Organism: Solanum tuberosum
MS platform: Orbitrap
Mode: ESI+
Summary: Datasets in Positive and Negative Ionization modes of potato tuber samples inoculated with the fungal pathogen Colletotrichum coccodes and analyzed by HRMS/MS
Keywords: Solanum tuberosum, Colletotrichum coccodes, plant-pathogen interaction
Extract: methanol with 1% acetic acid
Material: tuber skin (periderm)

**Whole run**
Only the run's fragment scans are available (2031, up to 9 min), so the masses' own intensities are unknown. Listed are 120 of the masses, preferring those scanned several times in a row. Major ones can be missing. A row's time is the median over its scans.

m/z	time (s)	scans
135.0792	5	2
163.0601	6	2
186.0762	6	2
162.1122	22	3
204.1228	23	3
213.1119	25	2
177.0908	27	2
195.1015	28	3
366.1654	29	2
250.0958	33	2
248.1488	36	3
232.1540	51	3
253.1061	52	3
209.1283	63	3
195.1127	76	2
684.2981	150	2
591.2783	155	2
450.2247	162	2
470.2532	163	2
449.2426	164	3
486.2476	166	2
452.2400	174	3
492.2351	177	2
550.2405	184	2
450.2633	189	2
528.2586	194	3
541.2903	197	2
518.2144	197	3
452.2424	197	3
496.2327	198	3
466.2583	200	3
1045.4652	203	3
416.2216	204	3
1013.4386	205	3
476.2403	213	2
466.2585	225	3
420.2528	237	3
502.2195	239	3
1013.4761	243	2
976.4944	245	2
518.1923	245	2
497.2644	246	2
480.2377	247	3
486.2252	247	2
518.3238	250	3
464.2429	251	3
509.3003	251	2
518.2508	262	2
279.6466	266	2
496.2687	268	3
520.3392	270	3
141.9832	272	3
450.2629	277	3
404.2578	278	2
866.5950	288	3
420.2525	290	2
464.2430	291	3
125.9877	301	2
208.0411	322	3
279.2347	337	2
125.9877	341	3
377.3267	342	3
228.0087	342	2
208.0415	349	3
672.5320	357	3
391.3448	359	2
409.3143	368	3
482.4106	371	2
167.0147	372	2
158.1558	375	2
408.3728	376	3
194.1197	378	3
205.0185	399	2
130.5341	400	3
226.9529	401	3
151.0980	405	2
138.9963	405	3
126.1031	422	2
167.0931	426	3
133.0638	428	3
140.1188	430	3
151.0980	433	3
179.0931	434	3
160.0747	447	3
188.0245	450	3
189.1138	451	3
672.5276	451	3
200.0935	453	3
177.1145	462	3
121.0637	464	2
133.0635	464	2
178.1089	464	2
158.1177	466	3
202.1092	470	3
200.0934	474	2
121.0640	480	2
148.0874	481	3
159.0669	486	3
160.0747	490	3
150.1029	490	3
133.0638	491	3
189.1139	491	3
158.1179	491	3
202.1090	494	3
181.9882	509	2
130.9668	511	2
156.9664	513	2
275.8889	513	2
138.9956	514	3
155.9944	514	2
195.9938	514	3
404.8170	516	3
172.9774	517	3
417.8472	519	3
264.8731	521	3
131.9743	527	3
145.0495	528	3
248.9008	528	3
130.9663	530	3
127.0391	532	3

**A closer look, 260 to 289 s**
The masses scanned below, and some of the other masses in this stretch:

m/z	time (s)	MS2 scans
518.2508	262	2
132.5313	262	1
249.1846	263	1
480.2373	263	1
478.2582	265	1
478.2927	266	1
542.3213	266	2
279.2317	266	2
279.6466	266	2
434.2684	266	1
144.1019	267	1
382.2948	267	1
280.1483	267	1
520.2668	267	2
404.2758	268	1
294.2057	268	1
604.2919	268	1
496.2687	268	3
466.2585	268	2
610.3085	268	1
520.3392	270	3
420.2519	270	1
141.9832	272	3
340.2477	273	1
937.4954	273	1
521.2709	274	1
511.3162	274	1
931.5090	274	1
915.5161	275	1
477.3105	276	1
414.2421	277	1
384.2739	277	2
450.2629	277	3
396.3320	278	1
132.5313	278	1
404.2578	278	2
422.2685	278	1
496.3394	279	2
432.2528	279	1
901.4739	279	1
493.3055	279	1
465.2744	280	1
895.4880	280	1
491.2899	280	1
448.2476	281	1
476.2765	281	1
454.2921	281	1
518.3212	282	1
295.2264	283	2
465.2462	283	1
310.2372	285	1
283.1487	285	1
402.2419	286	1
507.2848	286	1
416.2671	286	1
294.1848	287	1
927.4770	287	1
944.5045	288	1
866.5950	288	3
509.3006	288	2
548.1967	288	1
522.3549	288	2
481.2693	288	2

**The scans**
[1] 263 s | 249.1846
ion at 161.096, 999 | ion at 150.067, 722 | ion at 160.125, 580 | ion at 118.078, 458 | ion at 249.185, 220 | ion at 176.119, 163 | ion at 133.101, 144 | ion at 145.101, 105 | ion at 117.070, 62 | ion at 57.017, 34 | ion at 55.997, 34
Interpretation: Composition C16H25O2+; not identified further.
Peaks:
  117.070 C9H9+ (C7H16O2 lost)
  118.078 C9H10+•
  133.101 C10H13+ (C6H12O2 lost)
  145.101 C11H13+ (C5H12O2 lost)
  150.067 C9H10O2+•
  160.125 C12H16+•
  161.096 C11H13O+ (C5H12O lost)
  176.119 C12H16O+•
  249.185 C16H25O2+ precursor

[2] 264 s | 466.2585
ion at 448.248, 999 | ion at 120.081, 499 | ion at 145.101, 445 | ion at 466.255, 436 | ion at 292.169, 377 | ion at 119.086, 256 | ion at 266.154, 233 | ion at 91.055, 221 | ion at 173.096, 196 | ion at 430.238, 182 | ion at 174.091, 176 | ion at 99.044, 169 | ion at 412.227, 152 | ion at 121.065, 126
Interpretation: Composition C28H36NO5+; not identified further.
Peaks:
  91.055 C7H7+
  99.044 C5H7O2+
  119.086 C9H11+
  120.081 C8H10N+
  121.065 C8H9O+
  145.101 C11H13+
  173.096 C12H13O+
  174.091 C11H12NO+
  266.154 C18H20NO+
  292.169 C20H22NO+ (C8H14O4 lost)
  412.227 C28H30NO2+ (3 H2O lost)
  430.238 C28H32NO3+ (2 H2O lost)
  448.248 C28H34NO4+ (H2O lost)
  466.255 C28H36NO5+ precursor

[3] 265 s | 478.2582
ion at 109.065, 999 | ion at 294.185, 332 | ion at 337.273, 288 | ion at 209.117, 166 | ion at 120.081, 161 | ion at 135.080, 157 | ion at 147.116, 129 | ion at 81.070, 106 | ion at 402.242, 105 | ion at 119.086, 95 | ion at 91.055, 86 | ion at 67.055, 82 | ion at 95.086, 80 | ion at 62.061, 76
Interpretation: Composition C29H36NO5+; not identified further. A better scan would help confirm this.
Candidates for C29H35NO5 [M+H]+, with the chance of each:
  Cytochalasin A, C=C1C(C)C2C(Cc3ccccc3)NC(=O)C23OC(=O)C=CC(=O)CCCC(C)CC=CC3C1O: 14%
  none of these: 86%
Peaks:
  62.061 C2H8NO+
  67.055 C5H7+
  81.070 C6H9+
  91.055 C7H7+
  95.086 C7H11+
  109.065 C7H9O+
  119.086 C9H11+
  120.081 C8H10N+
  135.080 C9H11O+
  147.116 C11H15+
  209.117 C12H17O3+

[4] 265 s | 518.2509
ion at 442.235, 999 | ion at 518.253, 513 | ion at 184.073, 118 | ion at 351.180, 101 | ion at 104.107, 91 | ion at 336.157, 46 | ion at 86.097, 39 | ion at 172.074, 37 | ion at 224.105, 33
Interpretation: Ion formula probably C29H37NNaO6+. Another ion of the same compound would help confirm this.
Peaks:
  104.107 C5H14NO+
  336.157 C19H23NNaO3+ (C10H14O3 lost)
  442.235 C27H33NNaO3+ (C2H4O3 lost)
  518.253 C29H37NNaO6+ precursor

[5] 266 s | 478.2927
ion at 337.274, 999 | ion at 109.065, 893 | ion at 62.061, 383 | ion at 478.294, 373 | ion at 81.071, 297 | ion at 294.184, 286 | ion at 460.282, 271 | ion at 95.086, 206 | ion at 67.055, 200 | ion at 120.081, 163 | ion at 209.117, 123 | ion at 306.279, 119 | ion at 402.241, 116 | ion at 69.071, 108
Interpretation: [M+H]+ of LPE 18:2, C23H44NO7P (rule-based lipid annotation).
Peaks:
  62.061 C2H8NO+
  67.055 C5H7+
  69.071 C5H9+
  81.071 C6H9+
  95.086 C7H11+
  109.065 C7H9O+
  120.081 C8H10N+
  209.117 C12H17O3+
  294.184 C13H29NO4P+ (C10H16O3 lost)
  306.279 C20H36NO+ (C3H9O6P lost)
  337.274 C21H37O3+ (C2H8NO4P lost)
  402.241 C20H37NO5P+ (C3H8O2 lost)
  460.282 C23H43NO6P+ (H2O lost)
  478.294 C23H45NO7P+ precursor

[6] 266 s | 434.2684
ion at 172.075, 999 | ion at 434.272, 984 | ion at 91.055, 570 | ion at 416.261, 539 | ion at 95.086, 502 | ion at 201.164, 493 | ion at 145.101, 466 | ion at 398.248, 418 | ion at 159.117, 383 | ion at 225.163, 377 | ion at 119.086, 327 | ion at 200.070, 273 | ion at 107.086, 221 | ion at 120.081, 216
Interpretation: Composition C28H36NO3+; not identified further.
Peaks:
  91.055 C7H7+
  95.086 C7H11+
  107.086 C8H11+
  119.086 C9H11+
  120.081 C8H10N+
  145.101 C11H13+
  159.117 C12H15+
  172.075 C11H10NO+
  200.070 C12H10NO2+
  201.164 C15H21+
  398.248 C28H32NO+ (2 H2O lost)
  416.261 C28H34NO2+ (H2O lost)
  434.272 C28H36NO3+ precursor

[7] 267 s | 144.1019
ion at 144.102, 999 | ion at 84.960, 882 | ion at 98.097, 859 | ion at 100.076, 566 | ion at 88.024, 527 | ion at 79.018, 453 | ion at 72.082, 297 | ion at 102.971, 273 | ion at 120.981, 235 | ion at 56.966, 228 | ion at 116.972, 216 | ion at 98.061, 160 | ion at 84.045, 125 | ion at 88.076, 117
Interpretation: Composition C7H14NO2+; not identified further. Class: Carboxylic acids and derivatives.
Peaks:
  72.082 C4H10N+ (C3H4O2 lost)
  79.018 C5H3O+
  84.045 C4H6NO+ (C3H8O lost)
  88.076 C4H10NO+ (C3H4O lost)
  98.061 C5H8NO+ (C2H6O lost)
  98.097 C6H12N+ (CH2O2 lost)
  100.076 C5H10NO+ (C2H4O lost)
  144.102 C7H14NO2+ precursor

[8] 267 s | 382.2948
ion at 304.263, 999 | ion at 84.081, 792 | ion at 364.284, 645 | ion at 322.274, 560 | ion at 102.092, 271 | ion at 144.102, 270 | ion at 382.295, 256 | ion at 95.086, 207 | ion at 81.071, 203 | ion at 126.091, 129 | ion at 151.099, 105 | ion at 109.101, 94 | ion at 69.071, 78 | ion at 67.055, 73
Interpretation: Composition C22H40NO4+; not identified further.
Peaks:
  67.055 C5H7+
  69.071 C5H9+
  81.071 C6H9+
  84.081 C5H10N+
  95.086 C7H11+
  102.092 C5H12NO+
  109.101 C8H13+
  126.091 C7H12NO+
  144.102 C7H14NO2+
  151.099 C9H13NO+•
  304.263 C20H34NO+ (C2H6O3 lost)
  322.274 C20H36NO2+ (C2H4O2 lost)
  364.284 C22H38NO3+ (H2O lost)
  382.295 C22H40NO4+ precursor

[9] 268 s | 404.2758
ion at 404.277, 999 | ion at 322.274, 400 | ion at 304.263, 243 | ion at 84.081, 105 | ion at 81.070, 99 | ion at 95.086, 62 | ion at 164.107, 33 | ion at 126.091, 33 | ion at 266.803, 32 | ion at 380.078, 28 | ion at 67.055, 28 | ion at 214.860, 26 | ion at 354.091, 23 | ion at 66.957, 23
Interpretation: Ion formula probably C22H39NNaO4+.
Peaks:
  67.055 C5H7+
  81.070 C6H9+
  84.081 C5H10N+
  95.086 C7H11+
  126.091 C7H12NO+
  164.107 C10H14NO+
  404.277 C22H39NNaO4+ precursor

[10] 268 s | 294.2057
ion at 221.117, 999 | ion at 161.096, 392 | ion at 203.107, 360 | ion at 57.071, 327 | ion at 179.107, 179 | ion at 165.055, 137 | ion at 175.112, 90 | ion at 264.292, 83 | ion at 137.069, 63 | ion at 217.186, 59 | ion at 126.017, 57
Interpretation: Composition C17H28NO3+; not identified further. Class: Benzene and substituted derivatives.
Peaks:
  57.071 C4H9+
  161.096 C11H13O+ (C6H15NO2 lost)
  165.055 C9H9O3+ (C8H19N lost)
  175.112 C12H15O+ (C5H13NO2 lost)
  179.107 C11H15O2+ (C6H13NO lost)
  221.117 C13H17O3+ (C4H11N lost)

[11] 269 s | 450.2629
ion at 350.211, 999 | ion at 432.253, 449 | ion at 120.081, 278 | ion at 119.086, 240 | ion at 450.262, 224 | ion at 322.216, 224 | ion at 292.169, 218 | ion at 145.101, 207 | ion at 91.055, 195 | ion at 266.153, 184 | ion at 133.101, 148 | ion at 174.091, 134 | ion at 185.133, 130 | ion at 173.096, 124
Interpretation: Composition C28H36NO4+; not identified further.
Peaks:
  91.055 C7H7+
  119.086 C9H11+
  120.081 C8H10N+
  133.101 C10H13+
  145.101 C11H13+
  173.096 C12H13O+
  174.091 C11H12NO+
  185.133 C14H17+
  266.153 C18H20NO+ (C10H16O3 lost)
  292.169 C20H22NO+ (C8H14O3 lost)
  322.216 C22H28NO+ (C6H8O3 lost)
  350.211 C23H28NO2+ (C5H8O2 lost)
  432.253 C28H34NO3+ (H2O lost)
  450.262 C28H36NO4+ precursor

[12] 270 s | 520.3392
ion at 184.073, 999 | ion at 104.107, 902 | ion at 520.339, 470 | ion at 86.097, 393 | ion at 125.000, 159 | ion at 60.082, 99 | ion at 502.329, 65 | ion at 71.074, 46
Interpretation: LPC 18:2, C26H50NO7P, [M+H]+; lysophosphatidylcholine by its class-specific fragments.
Peaks:
  60.082 C3H10N+
  86.097 C5H12N+
  104.107 C5H14NO+
  125.000 C2H6O4P+
  184.073 C5H15NO4P+
  502.329 C26H49NO6P+ (H2O lost)
  520.339 C26H51NO7P+ precursor

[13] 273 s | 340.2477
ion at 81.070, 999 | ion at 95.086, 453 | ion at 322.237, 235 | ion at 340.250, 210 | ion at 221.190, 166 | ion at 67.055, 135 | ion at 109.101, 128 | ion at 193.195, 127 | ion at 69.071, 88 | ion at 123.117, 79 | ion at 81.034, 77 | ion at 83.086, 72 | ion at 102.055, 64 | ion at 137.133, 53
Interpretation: Composition C19H34NO4+; not identified further.
Peaks:
  67.055 C5H7+
  69.071 C5H9+
  81.034 C5H5O+
  81.070 C6H9+
  83.086 C6H11+
  95.086 C7H11+
  102.055 C4H8NO2+
  109.101 C8H13+
  123.117 C9H15+
  137.133 C10H17+
  193.195 C14H25+ (C5H9NO4 lost)
  221.190 C15H25O+ (C4H9NO3 lost)
  340.250 C19H34NO4+ precursor

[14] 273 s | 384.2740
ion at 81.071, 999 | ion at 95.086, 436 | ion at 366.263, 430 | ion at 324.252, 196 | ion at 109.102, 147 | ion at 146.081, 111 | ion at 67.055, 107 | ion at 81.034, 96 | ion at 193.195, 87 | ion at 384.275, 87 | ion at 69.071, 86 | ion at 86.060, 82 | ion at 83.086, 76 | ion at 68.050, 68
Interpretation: Ion C21H38NO5+, likely [M+H]+ of C21H37NO5; structure open.
Peaks:
  67.055 C5H7+
  68.050 C4H6N+
  69.071 C5H9+
  81.034 C5H5O+
  81.071 C6H9+
  83.086 C6H11+
  86.060 C4H8NO+
  95.086 C7H11+
  109.102 C8H13+
  146.081 C6H12NO3+
  193.195 C14H25+ (C7H13NO5 lost)
  384.275 C21H38NO5+ precursor

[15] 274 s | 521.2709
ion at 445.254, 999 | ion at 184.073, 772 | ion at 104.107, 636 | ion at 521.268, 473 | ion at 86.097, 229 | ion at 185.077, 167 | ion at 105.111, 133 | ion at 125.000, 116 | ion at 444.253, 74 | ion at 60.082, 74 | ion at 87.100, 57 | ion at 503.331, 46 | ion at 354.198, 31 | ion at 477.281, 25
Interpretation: Low-mass fragments fit 104.107 C5H14NO+, 86.097 C5H12N+, 60.082 C3H10N+. Possible markers: 104.107 (choline).

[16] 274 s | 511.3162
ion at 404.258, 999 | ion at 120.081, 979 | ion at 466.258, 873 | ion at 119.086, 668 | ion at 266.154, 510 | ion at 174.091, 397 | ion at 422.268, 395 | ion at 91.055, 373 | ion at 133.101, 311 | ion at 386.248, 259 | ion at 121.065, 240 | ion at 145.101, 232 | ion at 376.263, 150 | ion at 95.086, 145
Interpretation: Composition C30H43N2O5+; not identified further.
Peaks:
  91.055 C7H7+
  95.086 C7H11+
  119.086 C9H11+
  120.081 C8H10N+
  121.065 C8H9O+
  133.101 C10H13+
  145.101 C11H13+
  174.091 C11H12NO+
  266.154 C18H20NO+
  376.263 C26H34NO+ (C4H9NO4 lost)
  386.248 C27H32NO+
  404.258 C27H34NO2+ (C3H9NO3 lost)
  422.268 C27H36NO3+ (C3H7NO2 lost)
  466.258 C28H36NO5+ (C2H7N lost)

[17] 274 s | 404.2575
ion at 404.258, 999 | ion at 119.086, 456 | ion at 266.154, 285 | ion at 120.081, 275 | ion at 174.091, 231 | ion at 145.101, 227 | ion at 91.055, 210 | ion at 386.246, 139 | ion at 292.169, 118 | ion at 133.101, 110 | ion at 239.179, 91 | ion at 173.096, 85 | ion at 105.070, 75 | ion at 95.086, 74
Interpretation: Composition C27H34NO2+; not identified further.
Peaks:
  91.055 C7H7+
  95.086 C7H11+
  105.070 C8H9+
  119.086 C9H11+
  120.081 C8H10N+
  133.101 C10H13+
  145.101 C11H13+
  173.096 C12H13O+
  174.091 C11H12NO+
  239.179 C18H23+ (C9H11NO2 lost)
  266.154 C18H20NO+ (C9H14O lost)
  292.169 C20H22NO+ (C7H12O lost)
  404.258 C27H34NO2+ precursor

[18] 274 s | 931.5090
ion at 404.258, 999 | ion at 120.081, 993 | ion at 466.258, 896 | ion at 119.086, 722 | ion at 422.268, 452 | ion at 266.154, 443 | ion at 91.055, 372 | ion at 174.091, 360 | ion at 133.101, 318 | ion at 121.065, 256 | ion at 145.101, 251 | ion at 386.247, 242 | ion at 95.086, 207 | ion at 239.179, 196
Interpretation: Composition C56H71N2O10+; not identified further. Another ion of the same compound would help confirm this.
Peaks:
  91.055 C7H7+
  95.086 C7H11+
  119.086 C9H11+
  120.081 C8H10N+
  121.065 C8H9O+
  133.101 C10H13+
  145.101 C11H13+
  174.091 C11H12NO+
  239.179 C18H23+
  266.154 C18H20NO+
  386.247 C27H32NO+
  404.258 C27H34NO2+
  422.268 C27H36NO3+
  466.258 C28H36NO5+

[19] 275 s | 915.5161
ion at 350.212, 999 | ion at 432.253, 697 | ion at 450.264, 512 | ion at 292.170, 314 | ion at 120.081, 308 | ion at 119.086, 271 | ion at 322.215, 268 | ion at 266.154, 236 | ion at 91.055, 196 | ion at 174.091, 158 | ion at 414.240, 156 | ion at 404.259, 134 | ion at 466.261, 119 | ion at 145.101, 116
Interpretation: Low-mass fragments fit 145.101 C11H13+, 120.081 C8H10N+, 119.086 C9H11+, 91.055 C7H7+. Possible markers: 120.081 (phenylalanine immonium), 91.055 (benzyl or tropylium).

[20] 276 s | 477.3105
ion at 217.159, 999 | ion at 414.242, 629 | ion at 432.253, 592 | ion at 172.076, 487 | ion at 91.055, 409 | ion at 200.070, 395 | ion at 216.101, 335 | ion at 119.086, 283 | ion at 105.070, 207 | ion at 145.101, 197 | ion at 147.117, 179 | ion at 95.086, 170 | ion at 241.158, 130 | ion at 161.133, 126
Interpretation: Ion formula probably C30H41N2O3+.
Peaks:
  91.055 C7H7+
  95.086 C7H11+
  105.070 C8H9+
  119.086 C9H11+
  145.101 C11H13+
  147.117 C11H15+
  161.133 C12H17+
  172.076 C11H10NO+
  200.070 C12H10NO2+
  216.101 C13H14NO2+
  217.159 C15H21O+
  432.253 C28H34NO3+ (C2H7N lost)

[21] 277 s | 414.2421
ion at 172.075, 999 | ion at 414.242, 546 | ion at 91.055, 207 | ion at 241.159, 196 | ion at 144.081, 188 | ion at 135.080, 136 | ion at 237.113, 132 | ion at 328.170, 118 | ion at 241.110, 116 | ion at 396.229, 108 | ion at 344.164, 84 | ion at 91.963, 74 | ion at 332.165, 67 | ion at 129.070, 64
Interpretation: Ion formula probably C28H32NO2+.
Peaks:
  91.055 C7H7+
  129.070 C10H9+
  135.080 C9H11O+
  144.081 C10H10N+
  172.075 C11H10NO+
  241.110 C15H15NO2+•
  241.159 C17H21O+ (C11H11NO lost)
  328.170 C23H22NO+ (C5H10O lost)
  332.165 C22H22NO2+ (C6H10 lost)
  344.164 C23H22NO2+ (C5H10 lost)
  414.242 C28H32NO2+ precursor

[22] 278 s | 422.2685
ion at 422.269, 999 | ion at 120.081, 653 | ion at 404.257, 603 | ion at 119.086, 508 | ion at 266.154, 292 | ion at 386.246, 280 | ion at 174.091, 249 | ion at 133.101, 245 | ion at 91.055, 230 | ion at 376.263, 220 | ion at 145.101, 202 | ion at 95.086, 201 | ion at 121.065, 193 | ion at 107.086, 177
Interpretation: Composition C27H36NO3+; not identified further.
Peaks:
  91.055 C7H7+
  95.086 C7H11+
  107.086 C8H11+
  119.086 C9H11+
  120.081 C8H10N+
  121.065 C8H9O+
  133.101 C10H13+
  145.101 C11H13+
  174.091 C11H12NO+
  266.154 C18H20NO+ (C9H16O2 lost)
  376.263 C26H34NO+ (CH2O2 lost)
  422.269 C27H36NO3+ precursor

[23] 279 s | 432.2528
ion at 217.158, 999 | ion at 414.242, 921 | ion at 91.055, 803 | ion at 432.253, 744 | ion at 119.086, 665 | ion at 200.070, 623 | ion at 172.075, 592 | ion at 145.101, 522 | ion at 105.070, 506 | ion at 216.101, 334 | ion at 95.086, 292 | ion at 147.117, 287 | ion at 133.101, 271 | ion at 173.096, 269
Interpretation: Composition C28H34NO3+; not identified further.
Peaks:
  91.055 C7H7+
  95.086 C7H11+
  105.070 C8H9+
  119.086 C9H11+
  133.101 C10H13+
  145.101 C11H13+
  147.117 C11H15+
  172.075 C11H10NO+
  173.096 C12H13O+
  200.070 C12H10NO2+
  216.101 C13H14NO2+
  414.242 C28H32NO2+ (H2O lost)
  432.253 C28H34NO3+ precursor

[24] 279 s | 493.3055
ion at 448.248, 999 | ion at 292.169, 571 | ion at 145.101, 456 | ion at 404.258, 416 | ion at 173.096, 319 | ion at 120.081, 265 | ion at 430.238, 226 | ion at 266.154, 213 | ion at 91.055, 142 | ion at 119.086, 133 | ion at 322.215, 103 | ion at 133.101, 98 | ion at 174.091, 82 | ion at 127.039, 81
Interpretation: Composition C30H41N2O4+; not identified further.
Peaks:
  91.055 C7H7+
  119.086 C9H11+
  120.081 C8H10N+
  127.039 C6H7O3+
  133.101 C10H13+
  145.101 C11H13+
  173.096 C12H13O+
  174.091 C11H12NO+
  266.154 C18H20NO+
  292.169 C20H22NO+
  322.215 C19H30O4+•
  430.238 C28H32NO3+
  448.248 C28H34NO4+ (C2H7N lost)

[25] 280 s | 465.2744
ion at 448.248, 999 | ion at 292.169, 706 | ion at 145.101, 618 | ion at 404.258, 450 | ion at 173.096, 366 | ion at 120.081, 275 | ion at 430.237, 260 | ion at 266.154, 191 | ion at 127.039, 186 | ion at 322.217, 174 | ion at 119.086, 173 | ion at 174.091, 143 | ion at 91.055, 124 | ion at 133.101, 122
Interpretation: Composition C28H37N2O4+; not identified further.
Candidates for C28H33NO4 [M+NH4]+, with the chance of each:
  arthriniumnin A, CC1=CCC(=O)OC23C(=O)NC(Cc4ccccc4)C2C(C)C(C)=CC3C=CCC(C)C1=O: 22%
  none of these: 78%
Peaks:
  91.055 C7H7+
  119.086 C9H11+
  120.081 C8H10N+
  127.039 C6H7O3+
  133.101 C10H13+
  145.101 C11H13+
  173.096 C12H13O+
  174.091 C11H12NO+
  266.154 C18H20NO+ (C10H17NO3 lost)
  292.169 C20H22NO+ (C8H15NO3 lost)
  322.217 C22H28NO+ (C6H9NO3 lost)
  404.258 C27H34NO2+ (CH3NO2 lost)
  430.237 C28H32NO3+ (H2O + NH3 lost)
  448.248 C28H34NO4+ (NH3 lost)

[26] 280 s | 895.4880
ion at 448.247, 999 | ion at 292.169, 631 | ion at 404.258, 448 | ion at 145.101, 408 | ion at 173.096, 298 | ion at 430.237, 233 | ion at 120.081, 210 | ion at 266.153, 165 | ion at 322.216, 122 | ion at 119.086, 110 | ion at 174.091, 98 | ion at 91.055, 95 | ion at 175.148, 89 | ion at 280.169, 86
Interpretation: Ion formula probably C56H67N2O8+. Another ion of the same compound would help confirm this.
Peaks:
  91.055 C7H7+
  119.086 C9H11+
  120.081 C8H10N+
  145.101 C11H13+
  173.096 C12H13O+
  174.091 C11H12NO+
  175.148 C13H19+
  266.153 C18H20NO+
  280.169 C19H22NO+
  322.216 C22H28NO+
  404.258 C27H34NO2+
  430.237 C28H32NO3+

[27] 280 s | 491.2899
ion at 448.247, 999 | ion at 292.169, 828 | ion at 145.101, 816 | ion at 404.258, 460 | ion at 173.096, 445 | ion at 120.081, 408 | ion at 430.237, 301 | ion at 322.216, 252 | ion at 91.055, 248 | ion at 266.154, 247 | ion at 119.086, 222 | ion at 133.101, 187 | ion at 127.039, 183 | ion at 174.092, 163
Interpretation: Composition C30H39N2O4+; not identified further. Another ion of the same compound would help confirm this.
Peaks:
  91.055 C7H7+
  119.086 C9H11+
  120.081 C8H10N+
  127.039 C6H7O3+
  133.101 C10H13+
  145.101 C11H13+
  173.096 C12H13O+
  174.092 C11H12NO+
  266.154 C18H20NO+
  292.169 C17H24O4+•
  322.216 C19H30O4+•
  404.258 C27H34NO2+ (C3H5NO2 lost)
  430.237 C28H32NO3+ (C2H7NO lost)

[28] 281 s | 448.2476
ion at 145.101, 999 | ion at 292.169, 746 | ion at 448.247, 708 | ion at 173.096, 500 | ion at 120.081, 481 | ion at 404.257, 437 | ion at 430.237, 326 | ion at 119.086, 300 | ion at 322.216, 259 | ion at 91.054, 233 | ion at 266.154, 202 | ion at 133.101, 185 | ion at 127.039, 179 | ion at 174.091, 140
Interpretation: Composition C28H34NO4+; not identified further.
Peaks:
  91.054 C7H7+
  119.086 C9H11+
  120.081 C8H10N+
  127.039 C6H7O3+
  133.101 C10H13+
  145.101 C11H13+
  173.096 C12H13O+
  174.091 C11H12NO+
  266.154 C18H20NO+ (C10H14O3 lost)
  322.216 C22H28NO+ (C6H6O3 lost)
  448.247 C28H34NO4+ precursor

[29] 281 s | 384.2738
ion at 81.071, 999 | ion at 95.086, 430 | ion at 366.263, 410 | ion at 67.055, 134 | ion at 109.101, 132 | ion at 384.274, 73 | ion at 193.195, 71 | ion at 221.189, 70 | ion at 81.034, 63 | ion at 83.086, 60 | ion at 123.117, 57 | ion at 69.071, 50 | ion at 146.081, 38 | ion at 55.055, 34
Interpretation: Ion C21H38NO5+, likely [M+H]+ of C21H37NO5; structure open.
Peaks:
  67.055 C5H7+
  69.071 C5H9+
  81.034 C5H5O+
  81.071 C6H9+
  83.086 C6H11+
  95.086 C7H11+
  109.101 C8H13+
  123.117 C9H15+
  193.195 C14H25+ (C7H13NO5 lost)
  366.263 C21H36NO4+ (H2O lost)
  384.274 C21H38NO5+ precursor

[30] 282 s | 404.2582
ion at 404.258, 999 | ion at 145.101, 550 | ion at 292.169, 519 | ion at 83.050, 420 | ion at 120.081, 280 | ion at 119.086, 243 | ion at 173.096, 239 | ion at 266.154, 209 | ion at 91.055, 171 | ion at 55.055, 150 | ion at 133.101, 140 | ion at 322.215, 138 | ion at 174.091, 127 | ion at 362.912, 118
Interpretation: Composition C27H34NO2+; not identified further.
Peaks:
  55.055 C4H7+
  83.050 C5H7O+
  91.055 C7H7+
  119.086 C9H11+
  120.081 C8H10N+
  133.101 C10H13+
  145.101 C11H13+
  173.096 C12H13O+
  174.091 C11H12NO+
  266.154 C18H20NO+ (C9H14O lost)
  404.258 C27H34NO2+ precursor

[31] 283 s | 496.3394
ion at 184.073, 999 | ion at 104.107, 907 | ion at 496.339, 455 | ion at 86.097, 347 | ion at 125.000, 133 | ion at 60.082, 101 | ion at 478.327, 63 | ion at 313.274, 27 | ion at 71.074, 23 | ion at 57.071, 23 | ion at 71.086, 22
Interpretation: Lipid: LPC 16:0 (C24H50NO7P, [M+H]+).
Peaks:
  60.082 C3H10N+
  86.097 C5H12N+
  104.107 C5H14NO+
  125.000 C2H6O4P+
  184.073 C5H15NO4P+
  496.339 C24H51NO7P+ precursor

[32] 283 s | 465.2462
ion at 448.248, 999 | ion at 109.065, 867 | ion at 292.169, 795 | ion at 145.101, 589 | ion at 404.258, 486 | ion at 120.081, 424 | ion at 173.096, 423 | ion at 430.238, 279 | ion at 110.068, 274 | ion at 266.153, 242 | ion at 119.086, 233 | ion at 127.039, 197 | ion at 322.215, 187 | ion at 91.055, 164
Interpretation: Low-mass fragments fit 145.101 C11H13+, 120.081 C8H10N+, 119.086 C9H11+, 109.065 C7H9O+, 91.055 C7H7+. Possible markers: 120.081 (phenylalanine immonium), 91.055 (benzyl or tropylium).

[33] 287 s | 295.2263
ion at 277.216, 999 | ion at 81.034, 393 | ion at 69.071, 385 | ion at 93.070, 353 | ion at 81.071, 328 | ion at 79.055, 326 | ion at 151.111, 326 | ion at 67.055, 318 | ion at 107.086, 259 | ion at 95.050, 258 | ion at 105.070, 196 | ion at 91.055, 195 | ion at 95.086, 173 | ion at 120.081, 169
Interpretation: FA 18:3;O, C18H30O3, [M+H]+ (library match).
Peaks:
  67.055 C5H7+
  69.071 C5H9+
  79.055 C6H7+
  81.034 C5H5O+
  81.071 C6H9+
  91.055 C7H7+
  93.070 C7H9+
  95.050 C6H7O+
  95.086 C7H11+
  105.070 C8H9+ (C10H22O3 lost)
  107.086 C8H11+ (C10H20O3 lost)
  151.111 C10H15O+ (C8H16O2 lost)

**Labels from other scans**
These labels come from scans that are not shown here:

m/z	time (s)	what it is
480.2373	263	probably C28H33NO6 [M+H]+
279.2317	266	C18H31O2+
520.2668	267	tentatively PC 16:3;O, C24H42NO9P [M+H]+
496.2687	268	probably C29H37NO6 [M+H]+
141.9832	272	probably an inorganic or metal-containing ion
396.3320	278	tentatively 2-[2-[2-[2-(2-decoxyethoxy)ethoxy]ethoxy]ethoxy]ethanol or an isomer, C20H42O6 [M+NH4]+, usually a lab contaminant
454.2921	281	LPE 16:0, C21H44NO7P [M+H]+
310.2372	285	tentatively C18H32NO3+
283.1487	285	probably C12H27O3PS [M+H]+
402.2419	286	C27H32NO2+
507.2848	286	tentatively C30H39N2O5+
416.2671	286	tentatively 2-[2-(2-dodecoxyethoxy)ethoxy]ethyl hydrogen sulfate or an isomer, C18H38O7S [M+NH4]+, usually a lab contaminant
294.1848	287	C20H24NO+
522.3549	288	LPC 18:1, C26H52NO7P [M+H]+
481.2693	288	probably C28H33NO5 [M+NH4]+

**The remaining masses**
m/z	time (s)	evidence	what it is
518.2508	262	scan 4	tentatively C29H37NNaO6+
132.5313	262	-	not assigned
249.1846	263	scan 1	C16H25O2+
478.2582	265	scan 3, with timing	probably [M+H-H2O]+ of the molecule that gives 496.2687 (C29H37NO6)
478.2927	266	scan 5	LPE 18:2, C23H44NO7P [M+H]+
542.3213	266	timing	probably [M+Na]+ of the molecule that gives 520.3392 (LPC 18:2)
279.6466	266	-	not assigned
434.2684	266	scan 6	C28H36NO3+
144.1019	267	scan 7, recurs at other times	C7H14NO2+ (perhaps background, or a peak's tail)
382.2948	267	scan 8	C22H40NO4+
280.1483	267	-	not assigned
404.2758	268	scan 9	tentatively C22H39NNaO4+
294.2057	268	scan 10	C17H28NO3+
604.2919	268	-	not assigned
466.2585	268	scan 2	C28H36NO5+
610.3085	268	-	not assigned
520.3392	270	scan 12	LPC 18:2, C26H50NO7P [M+H]+
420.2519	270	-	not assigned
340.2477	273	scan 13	C19H34NO4+
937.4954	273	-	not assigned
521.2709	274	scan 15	not assigned
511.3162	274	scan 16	C30H43N2O5+
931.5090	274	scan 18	probably C56H71N2O10+
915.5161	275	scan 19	not assigned
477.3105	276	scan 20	tentatively C30H41N2O3+
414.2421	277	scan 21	tentatively C28H32NO2+
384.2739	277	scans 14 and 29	probably C21H37NO5 [M+H]+
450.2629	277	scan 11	C28H36NO4+
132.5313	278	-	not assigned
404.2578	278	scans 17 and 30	C27H34NO2+
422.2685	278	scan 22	C27H36NO3+
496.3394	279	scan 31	LPC 16:0, C24H50NO7P [M+H]+
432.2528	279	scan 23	C28H34NO3+
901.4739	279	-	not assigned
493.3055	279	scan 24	C30H41N2O4+
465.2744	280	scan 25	C28H37N2O4+
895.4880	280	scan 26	tentatively C56H67N2O8+
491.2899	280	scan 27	probably C30H39N2O4+
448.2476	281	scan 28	C28H34NO4+
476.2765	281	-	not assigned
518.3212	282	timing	probably [M+Na]+ of the molecule that gives 496.3394 (LPC 16:0)
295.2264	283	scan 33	putatively FA 18:3;O, C18H30O3 [M+H]+
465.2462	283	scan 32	not assigned
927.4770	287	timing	probably [2M+H]+ of the molecule that gives 481.2693 (C28H33NO5)
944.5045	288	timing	probably [2M+NH4]+ of the molecule that gives 481.2693 (C28H33NO5)
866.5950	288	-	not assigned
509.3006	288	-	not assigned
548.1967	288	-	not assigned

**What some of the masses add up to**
- At 268 s, 2 masses probably come from one molecule, C29H37NO6: 496.2687 [M+H]+ and 478.2582 [M+H-H2O]+.
- At 270 s, 2 masses probably come from one molecule, LPC 18:2 (C26H50NO7P): 520.3392 [M+H]+ and 542.3213 [M+Na]+.
- At 279 s, 2 masses probably come from one molecule, LPC 16:0 (C24H50NO7P): 496.3394 [M+H]+ and 518.3212 [M+Na]+.
- At 288 s, 3 masses probably come from one molecule, C28H33NO5: 481.2693 [M+NH4]+, 927.4770 [2M+H]+ and 944.5045 [2M+NH4]+.